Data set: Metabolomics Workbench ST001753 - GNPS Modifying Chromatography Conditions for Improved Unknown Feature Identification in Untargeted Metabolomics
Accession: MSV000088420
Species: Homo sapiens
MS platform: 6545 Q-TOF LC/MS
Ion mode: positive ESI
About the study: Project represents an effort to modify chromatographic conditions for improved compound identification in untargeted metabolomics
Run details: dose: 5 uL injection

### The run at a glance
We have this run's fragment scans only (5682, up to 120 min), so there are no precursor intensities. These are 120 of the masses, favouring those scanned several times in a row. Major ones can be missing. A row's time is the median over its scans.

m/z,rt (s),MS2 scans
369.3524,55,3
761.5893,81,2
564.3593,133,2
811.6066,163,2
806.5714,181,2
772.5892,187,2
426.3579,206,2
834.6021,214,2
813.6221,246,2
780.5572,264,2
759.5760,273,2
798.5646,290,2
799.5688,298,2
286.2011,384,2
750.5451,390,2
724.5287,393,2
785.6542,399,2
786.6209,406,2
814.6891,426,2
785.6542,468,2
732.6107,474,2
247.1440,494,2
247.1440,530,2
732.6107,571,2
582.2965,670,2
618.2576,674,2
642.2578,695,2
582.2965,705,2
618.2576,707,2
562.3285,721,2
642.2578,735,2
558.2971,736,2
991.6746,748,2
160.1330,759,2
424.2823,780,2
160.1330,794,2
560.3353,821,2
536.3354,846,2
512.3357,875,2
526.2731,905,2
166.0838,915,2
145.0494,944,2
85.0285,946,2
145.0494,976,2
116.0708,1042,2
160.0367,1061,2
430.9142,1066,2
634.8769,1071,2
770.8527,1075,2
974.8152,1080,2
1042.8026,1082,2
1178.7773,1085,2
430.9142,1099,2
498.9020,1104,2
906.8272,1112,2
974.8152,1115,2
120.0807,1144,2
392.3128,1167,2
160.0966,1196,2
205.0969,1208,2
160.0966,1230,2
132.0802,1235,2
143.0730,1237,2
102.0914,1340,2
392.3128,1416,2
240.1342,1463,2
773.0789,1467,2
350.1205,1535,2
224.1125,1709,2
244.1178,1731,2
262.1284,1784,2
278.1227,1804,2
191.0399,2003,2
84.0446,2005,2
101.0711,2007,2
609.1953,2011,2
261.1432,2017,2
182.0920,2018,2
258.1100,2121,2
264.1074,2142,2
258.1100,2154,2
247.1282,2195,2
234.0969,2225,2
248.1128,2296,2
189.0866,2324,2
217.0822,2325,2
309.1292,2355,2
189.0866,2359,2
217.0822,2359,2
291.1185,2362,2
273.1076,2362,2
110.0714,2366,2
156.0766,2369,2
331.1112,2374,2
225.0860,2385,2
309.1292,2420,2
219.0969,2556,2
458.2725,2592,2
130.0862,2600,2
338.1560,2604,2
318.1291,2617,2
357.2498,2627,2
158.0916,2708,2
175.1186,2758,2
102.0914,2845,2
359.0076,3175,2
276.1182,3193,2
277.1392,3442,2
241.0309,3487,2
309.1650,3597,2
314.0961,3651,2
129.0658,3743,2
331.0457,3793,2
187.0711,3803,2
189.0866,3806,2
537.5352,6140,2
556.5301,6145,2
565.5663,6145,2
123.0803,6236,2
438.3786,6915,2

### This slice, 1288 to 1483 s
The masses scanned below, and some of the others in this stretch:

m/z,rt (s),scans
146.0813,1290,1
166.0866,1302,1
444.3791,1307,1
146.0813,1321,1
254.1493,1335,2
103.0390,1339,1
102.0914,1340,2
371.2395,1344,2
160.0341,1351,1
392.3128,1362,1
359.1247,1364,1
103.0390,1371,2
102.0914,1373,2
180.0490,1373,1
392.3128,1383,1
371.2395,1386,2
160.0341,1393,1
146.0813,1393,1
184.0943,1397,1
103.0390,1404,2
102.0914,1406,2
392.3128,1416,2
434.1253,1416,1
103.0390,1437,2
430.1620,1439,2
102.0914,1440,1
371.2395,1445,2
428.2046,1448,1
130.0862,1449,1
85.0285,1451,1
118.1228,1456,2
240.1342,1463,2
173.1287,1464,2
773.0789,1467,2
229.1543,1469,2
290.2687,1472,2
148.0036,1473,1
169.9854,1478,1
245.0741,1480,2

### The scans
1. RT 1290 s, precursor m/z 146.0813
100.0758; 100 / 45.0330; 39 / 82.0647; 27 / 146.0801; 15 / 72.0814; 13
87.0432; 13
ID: C6H12NO3+; most likely C6H11NO3 as [M+H]+. No structure assigned. Confidence 0.98.
Structure candidates for C6H11NO3 [M+H]+, most likely first:
- CN1CC(O)CC1C(=O)O: 16%
- O=C(O)C1CCC(O)CN1: 12%
- not listed: 72%
Peak formulas, by exact mass:
- 45.0330 = C2H5O+
- 72.0814 = C4H10N+ (loss of C2H2O3)
- 82.0647 = C5H8N+ (loss of CH2O2 + H2O)
- 87.0432 = C4H7O2+ (loss of C2H5NO)
- 100.0758 = C5H10NO+ (loss of CH2O2)
- 146.0801 = C6H12NO3+ (precursor)

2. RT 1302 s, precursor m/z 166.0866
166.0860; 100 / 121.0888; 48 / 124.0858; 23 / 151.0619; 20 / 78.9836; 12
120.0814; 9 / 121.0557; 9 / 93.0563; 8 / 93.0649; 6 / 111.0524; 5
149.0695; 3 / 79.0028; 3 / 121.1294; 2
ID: C9H12NO2+; most likely C9H11NO2 as [M+H]+. No structure assigned. Confidence 0.97.
Peak formulas, by exact mass:
- 93.0563 = C6H7N+•
- 120.0814 = C8H10N+ (loss of CH2O2)
- 121.0888 = C8H11N+•
- 151.0619 = C8H9NO2+•
- 166.0860 = C9H12NO2+ (precursor)

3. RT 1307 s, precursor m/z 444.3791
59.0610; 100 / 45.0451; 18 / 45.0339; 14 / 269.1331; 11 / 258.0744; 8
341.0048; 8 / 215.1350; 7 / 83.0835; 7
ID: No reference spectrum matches. Candidate ion formulas, none certain: C24H50N3O4+, score 0.36. Low-mass fragments fit 59.0610 C2H7N2+, 45.0339 C2H5O+.

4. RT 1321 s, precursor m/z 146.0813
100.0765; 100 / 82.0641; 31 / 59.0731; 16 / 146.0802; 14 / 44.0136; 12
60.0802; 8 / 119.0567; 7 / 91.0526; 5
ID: C6H12NO3+; most likely C6H11NO3 as [M+H]+. No structure assigned. Confidence 0.96.
Peak formulas, by exact mass:
- 44.0136 = CH2NO+
- 60.0802 = C3H10N+ (loss of C3H2O3)
- 82.0641 = C5H8N+ (loss of CH2O2 + H2O)
- 100.0765 = C5H10NO+ (loss of CH2O2)
- 146.0802 = C6H12NO3+ (precursor)

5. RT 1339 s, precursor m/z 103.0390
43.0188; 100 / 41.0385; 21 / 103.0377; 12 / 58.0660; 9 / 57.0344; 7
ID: Composition C4H7O3+; not identified further. Confidence 1.00.
Structure candidates for C4H6O3 [M+H]+, most likely first:
- Methyl pyruvate, COC(=O)C(C)=O: 5%
- 4-hydroxy-4-methyloxetan-2-one, CC1(O)CC(=O)O1: 5%
- Propylene carbonate, CC1COC(=O)O1: 5%
- 2-methyl-1,3-dioxolan-4-one, CC1OCC(=O)O1: 5%
- not listed: 80%
Peak formulas, by exact mass:
- 41.0385 = C3H5+ (loss of CH2O3)
- 43.0188 = C2H3O+ (loss of C2H4O2)
- 57.0344 = C3H5O+ (loss of CH2O2)
- 103.0377 = C4H7O3+ (precursor)

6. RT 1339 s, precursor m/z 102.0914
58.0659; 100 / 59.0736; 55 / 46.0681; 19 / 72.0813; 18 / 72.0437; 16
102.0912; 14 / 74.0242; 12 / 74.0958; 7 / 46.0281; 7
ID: Composition C5H12NO+; not identified further. Confidence 0.97.
Peak formulas, by exact mass:
- 46.0281 = CH4NO+ (loss of C4H8)
- 58.0659 = C3H8N+ (loss of C2H4O)
- 72.0437 = C3H6NO+ (loss of C2H6)
- 72.0813 = C4H10N+ (loss of CH2O)
- 74.0958 = C4H12N+ (loss of CO)
- 102.0912 = C5H12NO+ (precursor)

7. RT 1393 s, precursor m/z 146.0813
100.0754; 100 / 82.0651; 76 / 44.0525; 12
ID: C6H12NO3+; most likely C6H11NO3 as [M+H]+. No structure assigned. Confidence 0.78. Likely class: Carboxylic acids and derivatives.
Structure candidates for C6H11NO3 [M+H]+, most likely first:
- O=C(O)C1CCC(O)CN1: 24%
- (4-hydroxypyrrolidin-2-yl)methyl formate, O=COCC1CC(O)CN1: 10%
- 5-hydroxy-4-methylpyrrolidine-2-carboxylic acid, CC1CC(C(=O)O)NC1O: 5%
- not listed: 61%
Peak formulas, by exact mass:
- 82.0651 = C5H8N+ (loss of CH2O2 + H2O)
- 100.0754 = C5H10NO+ (loss of CH2O2)

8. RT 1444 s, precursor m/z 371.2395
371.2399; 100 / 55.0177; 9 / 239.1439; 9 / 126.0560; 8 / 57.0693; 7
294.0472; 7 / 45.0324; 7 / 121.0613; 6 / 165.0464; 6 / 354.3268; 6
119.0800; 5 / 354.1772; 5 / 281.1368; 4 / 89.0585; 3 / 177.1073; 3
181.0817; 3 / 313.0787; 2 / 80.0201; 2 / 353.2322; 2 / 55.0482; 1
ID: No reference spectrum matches. No confident formula. Low-mass fragments fit 89.0585 C4H9O2+, 57.0693 C4H9+, 55.0177 C3H3O+, 45.0324 C2H5O+.

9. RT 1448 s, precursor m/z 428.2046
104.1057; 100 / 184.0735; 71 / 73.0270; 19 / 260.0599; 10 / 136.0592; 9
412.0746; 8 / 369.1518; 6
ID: Best ion formula, uncertain: C17H35NO9P+. A better scan would help confirm this.

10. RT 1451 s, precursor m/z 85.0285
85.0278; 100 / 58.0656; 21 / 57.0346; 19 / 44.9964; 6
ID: Composition C4H5O2+; not identified further. A better scan would help confirm this.

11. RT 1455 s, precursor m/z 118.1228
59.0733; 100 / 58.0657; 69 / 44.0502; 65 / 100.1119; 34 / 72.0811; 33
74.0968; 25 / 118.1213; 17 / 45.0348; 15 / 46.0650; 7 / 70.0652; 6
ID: Likely N,N-Diethylethanolamine, CCN(CC)CCO (C6H15NO, [M+H]+). Confidence 0.80. Likely class: Organonitrogen compounds.
Structure candidates for C6H15NO [M+H]+, most likely first:
- N,N-Diethylethanolamine, CCN(CC)CCO: 80%
- not listed: 20%
Peak formulas, by exact mass:
- 44.0502 = C2H6N+ (loss of C4H10O)
- 46.0650 = C2H8N+ (loss of C4H8O)
- 58.0657 = C3H8N+ (loss of C3H8O)
- 70.0652 = C4H8N+
- 72.0811 = C4H10N+ (loss of C2H6O)
- 74.0968 = C4H12N+ (loss of C2H4O)
- 100.1119 = C6H14N+ (loss of H2O)
- 118.1213 = C6H16NO+ (precursor)

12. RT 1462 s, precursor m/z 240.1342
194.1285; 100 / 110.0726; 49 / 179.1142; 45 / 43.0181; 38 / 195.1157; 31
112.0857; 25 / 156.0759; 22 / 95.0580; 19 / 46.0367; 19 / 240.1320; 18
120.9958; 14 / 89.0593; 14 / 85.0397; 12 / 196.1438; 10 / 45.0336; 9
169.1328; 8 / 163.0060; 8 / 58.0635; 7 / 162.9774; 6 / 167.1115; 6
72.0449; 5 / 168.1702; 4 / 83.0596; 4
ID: C11H18N3O3+; most likely C11H17N3O3 as [M+H]+. No structure assigned. Confidence 0.95.
Peak formulas, by exact mass:
- 43.0181 = C2H3O+
- 45.0336 = C2H5O+
- 72.0449 = C3H6NO+
- 83.0596 = C4H7N2+
- 85.0397 = C3H5N2O+
- 112.0857 = C5H10N3+
- 156.0759 = C6H10N3O2+ (loss of C5H8O)
- 169.1328 = C9H17N2O+ (loss of C2HNO2)
- 194.1285 = C10H16N3O+ (loss of CH2O2)
- 196.1438 = C10H18N3O+ (loss of CO2)
- 240.1320 = C11H18N3O3+ (precursor)

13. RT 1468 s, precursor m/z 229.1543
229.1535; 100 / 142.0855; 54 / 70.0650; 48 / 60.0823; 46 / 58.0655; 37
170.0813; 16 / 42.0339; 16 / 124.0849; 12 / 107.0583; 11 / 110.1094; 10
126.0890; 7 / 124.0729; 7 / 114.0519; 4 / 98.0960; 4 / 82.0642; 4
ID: Tentatively Tmap, CC(C(=O)N1CCCC1C(=O)[O-])[N+](C)(C)C (C11H21N2O3, [M]+). Confidence 0.67.
Structure candidates for C11H20N2O3 [M]+, most likely first:
- Tmap, CC(C(=O)N1CCCC1C(=O)[O-])[N+](C)(C)C: 67%
- not listed: 33%
Peak formulas, by exact mass:
- 42.0339 = C2H4N+
- 58.0655 = C3H8N+
- 70.0650 = C4H8N+
- 82.0642 = C5H8N+
- 98.0960 = C6H12N+
- 142.0855 = C7H12NO2+ (loss of C4H9NO)
- 170.0813 = C8H12NO3+ (loss of C3H9N)
- 229.1535 = C11H21N2O3+ (precursor)

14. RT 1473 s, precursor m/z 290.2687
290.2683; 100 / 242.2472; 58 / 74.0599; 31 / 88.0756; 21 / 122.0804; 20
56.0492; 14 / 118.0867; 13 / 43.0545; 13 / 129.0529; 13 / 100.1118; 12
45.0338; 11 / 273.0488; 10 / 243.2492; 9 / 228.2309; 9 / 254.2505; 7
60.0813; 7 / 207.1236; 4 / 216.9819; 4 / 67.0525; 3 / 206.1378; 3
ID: C16H36NO3+; most likely C16H35NO3 as [M+H]+. No structure assigned. Confidence 0.74.
Structure candidates for C16H35NO3 [M+H]+, most likely first:
- N,N-bis(2-hydroxyethyl)dodecan-1-amine oxide, CCCCCCCCCCCC[N+]([O-])(CCO)CCO: 37%
- not listed: 63%
Peak formulas, by exact mass:
- 43.0545 = C3H7+
- 45.0338 = C2H5O+
- 56.0492 = C3H6N+
- 60.0813 = C3H10N+
- 74.0599 = C3H8NO+
- 88.0756 = C4H10NO+
- 100.1118 = C6H14N+
- 118.0867 = C5H12NO2+
- 122.0804 = C4H12NO3+
- 228.2309 = C14H30NO+ (loss of C2H6O2)
- 242.2472 = C15H32NO+ (loss of CH4O2)
- 290.2683 = C16H36NO3+ (precursor)

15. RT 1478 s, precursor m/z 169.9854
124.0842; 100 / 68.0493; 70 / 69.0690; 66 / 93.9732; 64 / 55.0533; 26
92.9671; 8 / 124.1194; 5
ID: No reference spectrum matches. No confident formula.

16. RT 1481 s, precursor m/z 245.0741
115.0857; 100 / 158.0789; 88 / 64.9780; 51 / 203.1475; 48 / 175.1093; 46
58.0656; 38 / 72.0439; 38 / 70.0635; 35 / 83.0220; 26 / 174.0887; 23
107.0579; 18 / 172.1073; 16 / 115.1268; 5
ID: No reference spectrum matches. No confident formula. Mass differences fit C6H10O5 to 83.0220. Low-mass fragments fit 115.0857 C5H11N2O+, 72.0439 C3H6NO+, 58.0656 C3H8N+.

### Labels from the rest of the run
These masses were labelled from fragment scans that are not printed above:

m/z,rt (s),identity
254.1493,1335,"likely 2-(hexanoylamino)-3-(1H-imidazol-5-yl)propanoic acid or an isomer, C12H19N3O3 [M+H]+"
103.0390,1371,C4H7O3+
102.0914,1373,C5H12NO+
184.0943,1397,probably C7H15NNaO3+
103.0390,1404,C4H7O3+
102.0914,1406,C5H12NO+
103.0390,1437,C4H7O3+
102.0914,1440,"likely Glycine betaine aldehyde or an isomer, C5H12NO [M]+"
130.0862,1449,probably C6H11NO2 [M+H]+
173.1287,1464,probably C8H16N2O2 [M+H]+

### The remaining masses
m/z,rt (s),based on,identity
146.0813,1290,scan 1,probably C6H11NO3 [M+H]+
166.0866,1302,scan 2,probably C9H11NO2 [M+H]+
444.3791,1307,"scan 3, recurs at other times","not assigned (perhaps background, or a peak's tail)"
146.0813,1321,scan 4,probably C6H11NO3 [M+H]+
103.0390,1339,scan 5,C4H7O3+
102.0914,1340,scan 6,C5H12NO+
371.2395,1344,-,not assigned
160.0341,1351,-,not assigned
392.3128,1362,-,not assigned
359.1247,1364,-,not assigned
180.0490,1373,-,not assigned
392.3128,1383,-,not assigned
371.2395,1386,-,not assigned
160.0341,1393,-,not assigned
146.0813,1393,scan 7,probably C6H11NO3 [M+H]+
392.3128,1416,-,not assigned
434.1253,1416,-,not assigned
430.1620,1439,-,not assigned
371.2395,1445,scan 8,not assigned
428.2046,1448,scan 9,tentatively C17H35NO9P+
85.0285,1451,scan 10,probably C4H5O2+
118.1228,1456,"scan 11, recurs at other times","likely N,N-Diethylethanolamine, C6H15NO [M+H]+, usually a lab contaminant (perhaps background, or a peak's tail)"
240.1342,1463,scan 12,probably C11H17N3O3 [M+H]+
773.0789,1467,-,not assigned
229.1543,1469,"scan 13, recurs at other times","tentatively Tmap, C11H21N2O3 [M]+ (perhaps background, or a peak's tail)"
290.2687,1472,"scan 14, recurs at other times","probably C16H35NO3 [M+H]+ (perhaps background, or a peak's tail)"
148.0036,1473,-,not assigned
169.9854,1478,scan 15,not assigned
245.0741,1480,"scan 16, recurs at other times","not assigned (perhaps background, or a peak's tail)"